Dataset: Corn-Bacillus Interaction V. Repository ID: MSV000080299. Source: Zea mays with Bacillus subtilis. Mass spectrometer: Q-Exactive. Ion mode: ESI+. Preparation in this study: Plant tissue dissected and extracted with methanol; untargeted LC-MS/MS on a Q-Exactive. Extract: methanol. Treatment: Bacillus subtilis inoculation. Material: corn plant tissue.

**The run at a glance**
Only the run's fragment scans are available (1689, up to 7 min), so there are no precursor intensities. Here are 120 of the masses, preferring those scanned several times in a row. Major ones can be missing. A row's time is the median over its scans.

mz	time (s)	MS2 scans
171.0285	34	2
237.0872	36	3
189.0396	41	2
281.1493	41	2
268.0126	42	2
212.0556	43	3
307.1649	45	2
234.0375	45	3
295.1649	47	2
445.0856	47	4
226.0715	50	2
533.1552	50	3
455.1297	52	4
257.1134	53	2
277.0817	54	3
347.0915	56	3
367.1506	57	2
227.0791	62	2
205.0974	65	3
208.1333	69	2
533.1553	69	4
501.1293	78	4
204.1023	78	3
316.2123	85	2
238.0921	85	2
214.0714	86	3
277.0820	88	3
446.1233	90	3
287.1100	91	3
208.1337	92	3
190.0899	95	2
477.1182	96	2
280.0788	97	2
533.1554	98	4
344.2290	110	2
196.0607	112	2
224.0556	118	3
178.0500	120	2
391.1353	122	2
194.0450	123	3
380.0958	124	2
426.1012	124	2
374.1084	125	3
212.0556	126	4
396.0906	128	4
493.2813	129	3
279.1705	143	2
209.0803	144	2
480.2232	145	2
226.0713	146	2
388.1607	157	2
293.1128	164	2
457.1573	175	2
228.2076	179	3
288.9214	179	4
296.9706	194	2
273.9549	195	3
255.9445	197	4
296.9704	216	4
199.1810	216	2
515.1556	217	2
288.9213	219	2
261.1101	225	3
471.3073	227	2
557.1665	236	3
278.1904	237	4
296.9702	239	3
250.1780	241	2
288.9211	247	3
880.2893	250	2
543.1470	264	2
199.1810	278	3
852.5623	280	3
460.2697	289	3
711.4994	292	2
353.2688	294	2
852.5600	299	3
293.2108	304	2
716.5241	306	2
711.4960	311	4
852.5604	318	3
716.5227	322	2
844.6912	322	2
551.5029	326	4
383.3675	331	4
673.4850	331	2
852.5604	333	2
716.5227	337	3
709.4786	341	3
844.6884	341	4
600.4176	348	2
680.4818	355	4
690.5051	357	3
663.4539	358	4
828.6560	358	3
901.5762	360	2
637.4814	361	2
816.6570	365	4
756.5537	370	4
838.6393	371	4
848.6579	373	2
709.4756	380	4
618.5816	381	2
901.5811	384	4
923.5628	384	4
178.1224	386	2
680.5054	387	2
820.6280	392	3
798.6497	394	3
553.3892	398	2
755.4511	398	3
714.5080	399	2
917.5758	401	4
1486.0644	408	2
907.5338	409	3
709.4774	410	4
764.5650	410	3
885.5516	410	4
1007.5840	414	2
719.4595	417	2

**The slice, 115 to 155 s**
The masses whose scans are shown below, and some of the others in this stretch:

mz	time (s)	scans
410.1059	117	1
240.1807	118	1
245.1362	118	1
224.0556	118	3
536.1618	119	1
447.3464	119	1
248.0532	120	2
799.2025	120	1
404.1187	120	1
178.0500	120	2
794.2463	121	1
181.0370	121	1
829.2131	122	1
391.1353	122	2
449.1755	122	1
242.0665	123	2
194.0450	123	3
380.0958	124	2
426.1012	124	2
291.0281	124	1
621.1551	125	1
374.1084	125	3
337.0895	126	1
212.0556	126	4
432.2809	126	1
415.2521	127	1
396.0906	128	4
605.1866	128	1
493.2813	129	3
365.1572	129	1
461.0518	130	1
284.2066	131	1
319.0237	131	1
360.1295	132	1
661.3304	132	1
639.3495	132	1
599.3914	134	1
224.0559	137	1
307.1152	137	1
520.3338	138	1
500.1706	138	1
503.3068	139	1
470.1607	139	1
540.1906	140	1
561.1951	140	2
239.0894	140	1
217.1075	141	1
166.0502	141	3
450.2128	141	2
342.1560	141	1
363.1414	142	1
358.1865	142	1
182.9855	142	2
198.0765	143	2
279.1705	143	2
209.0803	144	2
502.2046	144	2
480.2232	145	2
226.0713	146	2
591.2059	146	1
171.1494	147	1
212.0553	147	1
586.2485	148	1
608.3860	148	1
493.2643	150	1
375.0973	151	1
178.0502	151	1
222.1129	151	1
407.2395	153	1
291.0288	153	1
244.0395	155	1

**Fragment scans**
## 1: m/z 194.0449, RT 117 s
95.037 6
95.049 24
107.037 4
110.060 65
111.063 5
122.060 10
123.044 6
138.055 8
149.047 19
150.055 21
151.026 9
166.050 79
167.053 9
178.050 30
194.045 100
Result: Composition C9H8NO4+; not identified further. May be an in-source fragment.
Peak formulas, by exact mass: 95.049 = C6H7O+ | 110.060 = C6H8NO+ | 122.060 = C7H8NO+ | 123.044 = C7H7O2+ | 138.055 = C7H8NO2+ | 149.047 = C8H7NO2+• | 150.055 = C8H8NO2+ | 151.026 = C7H5NO3+• | 166.050 = C8H8NO3+ | 194.045 = C9H8NO4+ (precursor)

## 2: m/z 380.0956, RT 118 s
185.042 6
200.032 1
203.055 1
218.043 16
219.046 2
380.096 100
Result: Likely HMBOA + O-Hex, COc1ccc2c(c1)OC(OC1OC(CO)C(O)C(O)C1O)C(=O)N2 or a close isomer (C15H19NO9, [M+Na]+).
Peak formulas, by exact mass: 185.042 = C6H10NaO5+ | 200.032 = C9H7NNaO3+ | 203.055 = C8H11O6+ | 218.043 = C9H9NNaO4+ | 380.096 = C15H19NNaO9+ (precursor)

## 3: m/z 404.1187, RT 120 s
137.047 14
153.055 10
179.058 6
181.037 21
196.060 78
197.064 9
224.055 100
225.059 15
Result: Tentatively COc1ccc2c(c1OC)OC(OC1OC(CO)C(O)C(O)C1O)C(=O)N2O or a related isomer (C16H21NO11, [M+H]+).
Peak formulas, by exact mass: 137.047 = C7H7NO2+• | 153.055 = C8H9O3+ | 181.037 = C8H7NO4+• | 196.060 = C9H10NO4+ | 224.055 = C10H10NO5+

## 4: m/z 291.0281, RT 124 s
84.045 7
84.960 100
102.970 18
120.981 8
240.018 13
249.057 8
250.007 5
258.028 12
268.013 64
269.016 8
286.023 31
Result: Likely calcium adduct ion: CaC11H11N2O5+.

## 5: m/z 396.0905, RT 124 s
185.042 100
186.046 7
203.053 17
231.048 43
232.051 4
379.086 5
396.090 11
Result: Likely DIMBOA + O-Hex, COc1ccc2c(c1)OC(OC1OC(CO)C(O)C(O)C1O)C(=O)N2O or a close isomer (C15H19NO10, [M+Na]+).
Peak formulas, by exact mass: 185.042 = C6H10NaO5+ | 203.053 = C6H12NaO6+ | 231.048 = C7H12NaO7+ | 396.090 = C15H19NNaO10+ (precursor)

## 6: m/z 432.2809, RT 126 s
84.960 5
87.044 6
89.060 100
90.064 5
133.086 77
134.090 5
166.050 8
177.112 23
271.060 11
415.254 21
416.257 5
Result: Likely Nonaethylene glycol, OCCOCCOCCOCCOCCOCCOCCOCCOCCO (C18H38O10, [M+NH4]+). Likely class: Organooxygen compounds.
Possible structures for C18H38O10 [M+NH4]+ (probability): Nonaethylene glycol, OCCOCCOCCOCCOCCOCCOCCOCCOCCO (87%) | other (13%)
Peak formulas, by exact mass: 87.044 = C4H7O2+ | 89.060 = C4H9O2+ | 133.086 = C6H13O3+ | 166.050 = C8H8NO3+ | 177.112 = C8H17O4+ | 415.254 = C18H39O10+

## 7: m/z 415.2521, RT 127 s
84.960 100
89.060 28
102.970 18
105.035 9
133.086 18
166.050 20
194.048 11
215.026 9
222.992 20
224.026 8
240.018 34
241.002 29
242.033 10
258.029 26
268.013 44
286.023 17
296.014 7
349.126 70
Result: Comes out with scan 6, and the two masses fit one molecule, C18H38O10, as [M+NH4]+ there and [M+H]+ here. The ion is then C18H39O10+.

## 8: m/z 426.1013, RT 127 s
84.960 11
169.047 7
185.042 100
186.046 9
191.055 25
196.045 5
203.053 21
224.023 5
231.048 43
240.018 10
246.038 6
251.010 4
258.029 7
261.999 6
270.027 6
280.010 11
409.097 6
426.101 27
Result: Elutes with scan 3, and together they fit one molecule, C16H21NO11, as [M+H]+ there and [M+Na]+ here. The ion is then C16H21NNaO11+.
Possible structures for C16H21NO11 [M+Na]+ (probability): COc1ccc2c(c1OC)OC(OC1OC(CO)C(O)C(O)C1O)C(=O)N2O (38%) | COc1ccc2c(c1)OC(O)(C1(O)C(O)OC(CO)C(O)C1O)C(=O)N2OC (4%) | COc1cc2c(cc1OC)N(O)C(=O)C(OC1OC(CO)C(O)C(O)C1O)O2 (in silico) (3%) | COc1c(CO)ccc2c1OC(OC1OC(CO)C(O)C(O)C1O)C(=O)N2O (3%) | other (52%)
Peak formulas, by exact mass: 169.047 = C6H10NaO4+ | 185.042 = C6H10NaO5+ | 191.055 = C7H11O6+ | 196.045 = C5H10NO7+ | 203.053 = C6H12NaO6+ | 231.048 = C7H12NaO7+ | 246.038 = C10H9NNaO5+ | 426.101 = C16H21NNaO11+ (precursor)

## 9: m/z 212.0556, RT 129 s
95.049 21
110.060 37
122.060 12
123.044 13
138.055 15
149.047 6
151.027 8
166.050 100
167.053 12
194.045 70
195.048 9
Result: Likely DIMBOA, COc1ccc2c(c1)OC(O)C(=O)N2O (C9H9NO5, [M+H]+). Likely class: Benzoxazines.
Possible structures for C9H9NO5 [M+H]+ (probability): DIMBOA, COc1ccc2c(c1)OC(O)C(=O)N2O (80%) | other (20%)
Peak formulas, by exact mass: 95.049 = C6H7O+ | 110.060 = C6H8NO+ | 122.060 = C7H8NO+ | 123.044 = C7H7O2+ | 138.055 = C7H8NO2+ | 166.050 = C8H8NO3+ | 194.045 = C9H8NO4+

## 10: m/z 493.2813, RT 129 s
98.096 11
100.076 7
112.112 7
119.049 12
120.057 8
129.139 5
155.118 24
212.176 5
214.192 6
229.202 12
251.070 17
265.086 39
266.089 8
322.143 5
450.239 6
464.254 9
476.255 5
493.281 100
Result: Tentatively O=C1C2c3cc(ccc3OC2c2ccc(O)cc2)C2CC(O)=NCCCN1CCCCNCCCN2 or a related isomer (C28H36N4O4, [M+H]+).
Possible structures for C28H36N4O4 [M+H]+ (probability): O=C1C2c3cc(ccc3OC2c2ccc(O)cc2)C2CC(O)=NCCCN1CCCCNCCCN2 (35%) | O=C1CC2NCCCNCCCCN(CCCN1)C(=O)C=Cc1ccc(O)c(c1)Oc1ccc2cc1 (12%) | O=C1CC2NCCCNCCCCN(CCCN1)C(=O)C1c3c(cccc32)OC1c1ccc(O)cc1 (11%) | O=C1CC2NCCCCNCCCN(CCCN1)C(=O)C1c3cc2ccc3OC1c1ccc(O)cc1 (6%) | other (36%)
Peak formulas, by exact mass: 98.096 = C6H12N+ | 100.076 = C5H10NO+ | 112.112 = C7H14N+ | 119.049 = C8H7O+ | 120.057 = C8H8O+• | 129.139 = C7H17N2+ | 155.118 = C8H15N2O+ | 212.176 = C11H22N3O+ | 214.192 = C11H24N3O+ | 229.202 = C11H25N4O+ | 251.070 = C16H11O3+ | 265.086 = C17H13O3+ | 322.143 = C20H20NO3+ | 450.239 = C26H32N3O4+ | 464.254 = C27H34N3O4+ | 476.255 = C28H34N3O4+ | 493.281 = C28H37N4O4+ (precursor)

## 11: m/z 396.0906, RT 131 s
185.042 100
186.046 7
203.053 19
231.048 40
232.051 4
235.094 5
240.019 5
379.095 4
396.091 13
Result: Likely DIMBOA + O-Hex, COc1ccc2c(c1)OC(OC1OC(CO)C(O)C(O)C1O)C(=O)N2O or a close isomer (C15H19NO10, [M+Na]+).
Peak formulas, by exact mass: 185.042 = C6H10NaO5+ | 203.053 = C6H12NaO6+ | 231.048 = C7H12NaO7+ | 235.094 = C11H16NaO4+ | 396.091 = C15H19NNaO10+ (precursor)

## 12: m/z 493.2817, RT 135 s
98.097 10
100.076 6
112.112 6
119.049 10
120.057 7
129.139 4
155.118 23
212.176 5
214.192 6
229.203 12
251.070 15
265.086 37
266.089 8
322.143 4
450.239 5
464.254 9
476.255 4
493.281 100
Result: Tentatively O=C1C2c3cc(ccc3OC2c2ccc(O)cc2)C2CC(O)=NCCCN1CCCCNCCCN2 or a related isomer (C28H36N4O4, [M+H]+). Likely class: 2-arylbenzofuran flavonoids.
Possible structures for C28H36N4O4 [M+H]+ (probability): O=C1C2c3cc(ccc3OC2c2ccc(O)cc2)C2CC(O)=NCCCN1CCCCNCCCN2 (35%) | O=C1CC2NCCCNCCCCN(CCCN1)C(=O)C=Cc1ccc(O)c(c1)Oc1ccc2cc1 (12%) | O=C1CC2NCCCNCCCCN(CCCN1)C(=O)C1c3c(cccc32)OC1c1ccc(O)cc1 (11%) | O=C1CC2NCCCCNCCCN(CCCN1)C(=O)C1c3cc2ccc3OC1c1ccc(O)cc1 (6%) | other (36%)
Peak formulas, by exact mass: 98.097 = C6H12N+ | 100.076 = C5H10NO+ | 112.112 = C7H14N+ | 119.049 = C8H7O+ | 120.057 = C8H8O+• | 129.139 = C7H17N2+ | 155.118 = C8H15N2O+ | 212.176 = C11H22N3O+ | 214.192 = C11H24N3O+ | 229.203 = C11H25N4O+ | 251.070 = C16H11O3+ | 265.086 = C17H13O3+ | 322.143 = C20H20NO3+ | 450.239 = C26H32N3O4+ | 464.254 = C27H34N3O4+ | 476.255 = C28H34N3O4+ | 493.281 = C28H37N4O4+ (precursor)

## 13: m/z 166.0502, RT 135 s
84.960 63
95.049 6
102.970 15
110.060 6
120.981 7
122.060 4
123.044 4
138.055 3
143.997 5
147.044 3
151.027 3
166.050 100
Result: Composition C8H8NO3+; not identified further. May be an in-source fragment.

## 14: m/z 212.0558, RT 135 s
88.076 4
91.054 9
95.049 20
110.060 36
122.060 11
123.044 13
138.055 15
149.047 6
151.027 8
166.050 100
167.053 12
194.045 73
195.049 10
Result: Likely DIMBOA, COc1ccc2c(c1)OC(O)C(=O)N2O (C9H9NO5, [M+H]+). Likely class: Benzoxazines.
Possible structures for C9H9NO5 [M+H]+ (probability): DIMBOA, COc1ccc2c(c1)OC(O)C(=O)N2O (79%) | other (21%)
Peak formulas, by exact mass: 91.054 = C7H7+ | 95.049 = C6H7O+ | 110.060 = C6H8NO+ | 122.060 = C7H8NO+ | 123.044 = C7H7O2+ | 138.055 = C7H8NO2+ | 166.050 = C8H8NO3+ | 194.045 = C9H8NO4+

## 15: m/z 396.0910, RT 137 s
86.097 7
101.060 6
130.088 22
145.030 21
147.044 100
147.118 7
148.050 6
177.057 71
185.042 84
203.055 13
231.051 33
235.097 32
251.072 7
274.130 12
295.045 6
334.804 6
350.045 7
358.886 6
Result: Tentatively DIMBOA + O-Hex, COc1ccc2c(c1)OC(OC1OC(CO)C(O)C(O)C1O)C(=O)N2O or a related isomer (C15H19NO10, [M+Na]+). A better scan would help confirm this.
Peak formulas, by exact mass: 86.097 = C5H12N+ | 101.060 = C5H9O2+ | 147.044 = C9H7O2+ | 147.118 = C11H15+ | 177.057 = C13H7N+• | 185.042 = C6H10NaO5+ | 203.055 = C8H11O6+ | 231.051 = C9H11O7+ | 235.097 = C13H15O4+ | 295.045 = C13H11O8+

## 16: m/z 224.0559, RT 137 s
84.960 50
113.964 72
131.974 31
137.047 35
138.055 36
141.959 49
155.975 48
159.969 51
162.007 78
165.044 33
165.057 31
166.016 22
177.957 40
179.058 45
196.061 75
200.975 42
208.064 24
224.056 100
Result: Ion formula probably C10H10NO5+. Much of the strong signal is not assigned to this ion.

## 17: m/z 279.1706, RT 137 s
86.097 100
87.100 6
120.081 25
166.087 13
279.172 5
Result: Tentatively H-Leu-Phe-OH, CC(C)CC(N)C(=O)NC(Cc1ccccc1)C(=O)O or a related isomer (C15H22N2O3, [M+H]+). Likely class: Carboxylic acids and derivatives.
Peak formulas, by exact mass: 86.097 = C5H12N+ | 120.081 = C8H10N+ | 166.087 = C9H12NO2+ | 279.172 = C15H23N2O3+ (precursor)

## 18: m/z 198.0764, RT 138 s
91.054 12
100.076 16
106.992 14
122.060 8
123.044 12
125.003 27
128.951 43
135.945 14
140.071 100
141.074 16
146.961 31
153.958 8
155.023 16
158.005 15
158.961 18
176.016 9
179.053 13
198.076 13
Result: Ion formula probably C9H12NO4+. A better scan would help confirm this. Much of the strong signal is not assigned to this ion.

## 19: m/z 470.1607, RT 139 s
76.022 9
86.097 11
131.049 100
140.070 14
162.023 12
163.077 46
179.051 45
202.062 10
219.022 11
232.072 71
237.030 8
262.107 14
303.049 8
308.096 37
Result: Ion C20H28N3O8S+, likely [M+H]+ of C20H27N3O8S; structure open. Likely class: Carboxylic acids and derivatives. A better scan would help confirm this.
Possible structures for C20H27N3O8S [M+H]+ (probability): COc1cc(C=CCSCC(NC(=O)CCC(N)C(=O)O)C(=O)NCC(=O)O)ccc1O (19%) | COc1cc(C=CCNC(CCC(=O)NC(CS)C(=O)NCC(=O)O)C(=O)O)ccc1O (in silico) (4%) | other (77%)
Peak formulas, by exact mass: 76.022 = C2H6NS+ | 86.097 = C5H12N+ | 131.049 = C9H7O+ | 140.070 = C7H10NO2+ | 179.051 = C8H9N3S+• | 202.062 = C10H8N3O2+ | 232.072 = C11H10N3O3+ | 262.107 = C14H16NO4+ | 303.049 = C15H11O7+ | 308.096 = C15H18NO4S+

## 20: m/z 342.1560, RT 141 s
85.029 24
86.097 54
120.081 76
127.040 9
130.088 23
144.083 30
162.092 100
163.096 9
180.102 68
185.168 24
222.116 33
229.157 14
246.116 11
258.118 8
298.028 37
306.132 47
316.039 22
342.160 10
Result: Neutral losses: C6H10O5 to 180.102, C6H12O6 to 162.092. Fragments with one fitting formula: 127.040 C6H7O3+, 120.081 C8H10N+, 86.097 C5H12N+, 85.029 C4H5O2+. Often a marker: 120.081 (phenylalanine immonium), 86.097 (leucine or isoleucine immonium); isomers are possible. No formula scored well. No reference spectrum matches.

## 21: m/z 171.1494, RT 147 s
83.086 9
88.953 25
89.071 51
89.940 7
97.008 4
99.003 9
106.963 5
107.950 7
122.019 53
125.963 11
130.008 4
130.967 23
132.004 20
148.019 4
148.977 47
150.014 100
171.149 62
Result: Ion formula probably C9H19N2O+. This ion alone may not settle the call. Much of the strong signal is not assigned to this ion.

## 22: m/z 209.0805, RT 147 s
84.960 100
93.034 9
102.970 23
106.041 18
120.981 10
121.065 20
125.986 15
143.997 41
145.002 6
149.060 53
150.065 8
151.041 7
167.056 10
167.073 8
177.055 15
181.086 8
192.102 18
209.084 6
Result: Composition C11H13O4+; not identified further. A better scan would help confirm this. Much of the strong signal is not assigned to this ion.

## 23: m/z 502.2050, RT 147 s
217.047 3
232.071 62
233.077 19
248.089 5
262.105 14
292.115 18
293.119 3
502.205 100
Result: Ion C24H33NNaO9+, likely [M+Na]+ of C24H33NO9; structure open.
Possible structures for C24H33NO9 [M+Na]+ (probability): COc1cc(C(NCCO)C(CO)Oc2c(OC)cc(C=CCO)cc2OC)cc(OC)c1O (in silico) (20%) | other (80%)
Peak formulas, by exact mass: 217.047 = C10H10NaO4+ | 232.071 = C11H13NaO4+• | 248.089 = C11H15NNaO4+ | 262.105 = C12H17NNaO4+ | 292.115 = C13H19NNaO5+ | 502.205 = C24H33NNaO9+ (precursor)

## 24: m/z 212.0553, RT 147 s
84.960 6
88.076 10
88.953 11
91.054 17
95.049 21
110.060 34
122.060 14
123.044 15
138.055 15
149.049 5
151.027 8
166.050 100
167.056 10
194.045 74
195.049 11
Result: Likely DIMBOA, COc1ccc2c(c1)OC(O)C(=O)N2O (C9H9NO5, [M+H]+). Likely class: Benzoxazines.
Possible structures for C9H9NO5 [M+H]+ (probability): DIMBOA, COc1ccc2c(c1)OC(O)C(=O)N2O (78%) | other (22%)
Peak formulas, by exact mass: 91.054 = C7H7+ | 95.049 = C6H7O+ | 110.060 = C6H8NO+ | 122.060 = C7H8NO+ | 123.044 = C7H7O2+ | 138.055 = C7H8NO2+ | 166.050 = C8H8NO3+ | 194.045 = C9H8NO4+

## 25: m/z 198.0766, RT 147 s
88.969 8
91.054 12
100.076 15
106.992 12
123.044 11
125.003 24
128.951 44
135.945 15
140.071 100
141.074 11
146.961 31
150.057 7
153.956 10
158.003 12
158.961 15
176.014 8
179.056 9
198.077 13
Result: Ion formula probably C9H12NO4+. A better scan would help confirm this. Much of the strong signal is not assigned to this ion.

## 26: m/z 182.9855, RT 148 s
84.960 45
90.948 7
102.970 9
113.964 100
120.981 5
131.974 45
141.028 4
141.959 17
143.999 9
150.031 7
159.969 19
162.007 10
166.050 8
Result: Likely inorganic or metal-containing ion.

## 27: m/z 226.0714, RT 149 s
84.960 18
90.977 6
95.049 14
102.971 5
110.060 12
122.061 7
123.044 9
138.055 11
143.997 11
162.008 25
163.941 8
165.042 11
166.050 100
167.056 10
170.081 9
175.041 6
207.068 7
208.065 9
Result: Tentatively HDMBOA, COc1ccc2c(c1)OC(O)C(=O)N2OC or a related isomer (C10H11NO5, [M+H]+). A better scan would help confirm this.
Possible structures for C10H11NO5 [M+H]+ (probability): HDMBOA, COc1ccc2c(c1)OC(O)C(=O)N2OC (15%) | other (85%)
Peak formulas, by exact mass: 95.049 = C6H7O+ | 110.060 = C6H8NO+ | 123.044 = C7H7O2+ | 138.055 = C7H8NO2+ | 165.042 = C8H7NO3+• | 166.050 = C8H8NO3+ | 170.081 = C8H12NO3+

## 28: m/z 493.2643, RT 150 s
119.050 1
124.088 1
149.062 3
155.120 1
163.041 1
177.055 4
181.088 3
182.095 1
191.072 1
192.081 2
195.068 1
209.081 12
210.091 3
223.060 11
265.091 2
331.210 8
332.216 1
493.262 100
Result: Ion formula probably C21H42NaO11+. A better scan would help confirm this.
Peak formulas, by exact mass: 119.050 = C8H7O+ | 177.055 = C10H9O3+ | 209.081 = C11H13O4+ | 223.060 = C11H11O5+ | 331.210 = C15H32NaO6+ | 493.262 = C21H42NaO11+ (precursor)

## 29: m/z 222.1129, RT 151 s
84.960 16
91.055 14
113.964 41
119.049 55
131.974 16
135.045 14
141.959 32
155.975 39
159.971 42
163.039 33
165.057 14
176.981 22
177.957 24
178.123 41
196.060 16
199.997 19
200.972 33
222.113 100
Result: Ion formula probably C12H16NO3+. Much of the strong signal is not assigned to this ion.

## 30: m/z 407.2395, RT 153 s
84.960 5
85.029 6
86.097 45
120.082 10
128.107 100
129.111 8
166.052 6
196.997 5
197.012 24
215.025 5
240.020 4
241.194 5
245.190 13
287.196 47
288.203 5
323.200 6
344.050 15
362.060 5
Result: Fragments with one fitting formula: 86.097 C5H12N+, 85.029 C4H5O2+. Often a marker: 86.097 (leucine or isoleucine immonium); isomers are possible. Candidate ion formulas, none certain: C18H35N2O8+, score 0.18. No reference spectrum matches.

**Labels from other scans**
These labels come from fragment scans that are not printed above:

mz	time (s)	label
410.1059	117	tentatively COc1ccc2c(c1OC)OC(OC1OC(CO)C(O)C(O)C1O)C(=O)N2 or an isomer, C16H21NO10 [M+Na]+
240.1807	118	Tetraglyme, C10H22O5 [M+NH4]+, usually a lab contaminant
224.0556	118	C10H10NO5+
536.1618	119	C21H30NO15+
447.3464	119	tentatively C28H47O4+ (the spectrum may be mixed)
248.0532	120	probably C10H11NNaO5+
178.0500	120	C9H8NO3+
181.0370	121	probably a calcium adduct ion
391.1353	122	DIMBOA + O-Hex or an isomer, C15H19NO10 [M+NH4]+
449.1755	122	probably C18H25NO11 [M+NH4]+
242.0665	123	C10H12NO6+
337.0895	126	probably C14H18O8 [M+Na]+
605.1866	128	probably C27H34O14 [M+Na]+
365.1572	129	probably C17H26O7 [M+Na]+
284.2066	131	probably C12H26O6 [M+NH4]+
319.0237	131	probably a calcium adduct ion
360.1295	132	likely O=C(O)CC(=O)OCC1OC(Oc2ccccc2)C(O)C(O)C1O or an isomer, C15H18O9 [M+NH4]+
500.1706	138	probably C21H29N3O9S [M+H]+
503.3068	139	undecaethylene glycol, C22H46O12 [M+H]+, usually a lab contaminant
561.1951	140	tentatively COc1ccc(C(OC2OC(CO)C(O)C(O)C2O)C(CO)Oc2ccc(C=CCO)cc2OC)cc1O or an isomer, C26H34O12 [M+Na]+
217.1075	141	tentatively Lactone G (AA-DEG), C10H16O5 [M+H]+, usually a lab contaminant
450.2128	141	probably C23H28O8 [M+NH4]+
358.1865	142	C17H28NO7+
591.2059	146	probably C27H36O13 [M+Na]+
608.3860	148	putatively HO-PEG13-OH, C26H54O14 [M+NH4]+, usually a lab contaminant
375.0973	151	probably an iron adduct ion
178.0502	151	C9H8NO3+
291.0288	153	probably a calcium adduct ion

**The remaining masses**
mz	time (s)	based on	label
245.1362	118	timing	probably [M+Na]+ of the molecule that gives 240.1807 (Tetraglyme), usually a lab contaminant
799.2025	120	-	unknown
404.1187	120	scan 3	tentatively COc1ccc2c(c1OC)OC(OC1OC(CO)C(O)C(O)C1O)C(=O)N2O or an isomer, C16H21NO11 [M+H]+
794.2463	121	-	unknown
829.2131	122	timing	probably [2M+Na]+ of the molecule that gives 404.1187 (C16H21NO11)
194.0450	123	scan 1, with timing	probably [M+H-H2O]+ of the molecule that gives 212.0556 (likely DIMBOA)
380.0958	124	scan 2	likely HMBOA + O-Hex or an isomer, C15H19NO9 [M+Na]+
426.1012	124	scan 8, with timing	probably [M+Na]+ of the molecule that gives 404.1187 (C16H21NO11)
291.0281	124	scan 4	probably a calcium adduct ion
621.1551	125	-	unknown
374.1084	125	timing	probably [M+H]+ of the molecule that gives 396.0906 (likely DIMBOA + O-Hex or an isomer)
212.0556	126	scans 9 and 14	likely DIMBOA, C9H9NO5 [M+H]+
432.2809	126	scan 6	likely Nonaethylene glycol, C18H38O10 [M+NH4]+, usually a lab contaminant
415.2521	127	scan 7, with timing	probably [M+H]+ of the molecule that gives 432.2809 (likely Nonaethylene glycol), usually a lab contaminant
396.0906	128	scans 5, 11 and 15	likely DIMBOA + O-Hex or an isomer, C15H19NO10 [M+Na]+
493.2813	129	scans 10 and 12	tentatively O=C1C2c3cc(ccc3OC2c2ccc(O)cc2)C2CC(O)=NCCCN1CCCCNCCCN2 or an isomer, C28H36N4O4 [M+H]+
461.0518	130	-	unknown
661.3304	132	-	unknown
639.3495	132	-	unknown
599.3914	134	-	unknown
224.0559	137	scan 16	tentatively C10H10NO5+ (the spectrum may be mixed)
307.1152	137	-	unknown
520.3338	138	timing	probably [M+NH4]+ of the molecule that gives 503.3068 (undecaethylene glycol), usually a lab contaminant
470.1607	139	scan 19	probably C20H27N3O8S [M+H]+
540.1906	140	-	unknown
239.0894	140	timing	probably [M+Na]+ of the molecule that gives 217.1075 (tentatively Lactone G (AA-DEG)), usually a lab contaminant
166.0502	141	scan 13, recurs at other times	probably C8H8NO3+ (perhaps background, or a peak's tail)
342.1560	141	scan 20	unknown
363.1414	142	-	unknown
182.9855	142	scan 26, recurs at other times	probably an inorganic or metal-containing ion (perhaps background, or a peak's tail)
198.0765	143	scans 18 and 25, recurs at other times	tentatively C9H12NO4+ (the spectrum may be mixed) (perhaps background, or a peak's tail)
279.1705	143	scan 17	tentatively H-Leu-Phe-OH or an isomer, C15H22N2O3 [M+H]+
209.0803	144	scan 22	probably C11H13O4+ (the spectrum may be mixed)
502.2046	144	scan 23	probably C24H33NO9 [M+Na]+
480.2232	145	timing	probably [M+H]+ of the molecule that gives 502.2046 (C24H33NO9)
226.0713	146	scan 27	tentatively HDMBOA or an isomer, C10H11NO5 [M+H]+
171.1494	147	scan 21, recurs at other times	tentatively C9H19N2O+ (the spectrum may be mixed) (perhaps background, or a peak's tail)
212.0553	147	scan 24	likely DIMBOA, C9H9NO5 [M+H]+
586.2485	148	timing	probably [M+NH4]+ of the molecule that gives 591.2059 (C27H36O13)
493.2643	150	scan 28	tentatively C21H42NaO11+
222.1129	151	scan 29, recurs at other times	tentatively C12H16NO3+ (the spectrum may be mixed) (perhaps background, or a peak's tail)
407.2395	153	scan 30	unknown
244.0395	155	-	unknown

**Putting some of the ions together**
- At 118 s, 2 masses probably come from one molecule, Tetraglyme (C10H22O5), usually a lab contaminant: 240.1807 [M+NH4]+ and 245.1362 [M+Na]+.
- At 120 s, 3 masses probably come from one molecule, tentatively COc1ccc2c(c1OC)OC(OC1OC(CO)C(O)C(O)C1O)C(=O)N2O or an isomer (C16H21NO11): 404.1187 [M+H]+, 426.1012 [M+Na]+ and 829.2131 [2M+Na]+.
- At 126 s, 2 masses probably come from one molecule, likely DIMBOA (C9H9NO5): 212.0556 [M+H]+ and 194.0450 [M+H-H2O]+.
- At 126 s, 2 masses probably come from one molecule, likely Nonaethylene glycol (C18H38O10), usually a lab contaminant: 432.2809 [M+NH4]+ and 415.2521 [M+H]+.
- At 128 s, 2 masses probably come from one molecule, likely DIMBOA + O-Hex or an isomer (C15H19NO10): 396.0906 [M+Na]+ and 374.1084 [M+H]+.
- At 139 s, 2 masses probably come from one molecule, undecaethylene glycol (C22H46O12), usually a lab contaminant: 503.3068 [M+H]+ and 520.3338 [M+NH4]+.
- At 141 s, 2 masses probably come from one molecule, tentatively Lactone G (AA-DEG) (C10H16O5), usually a lab contaminant: 217.1075 [M+H]+ and 239.0894 [M+Na]+.
- At 144 s, 2 masses probably come from one molecule, C24H33NO9: 502.2046 [M+Na]+ and 480.2232 [M+H]+.
- At 146 s, 2 masses probably come from one molecule, C27H36O13: 591.2059 [M+Na]+ and 586.2485 [M+NH4]+.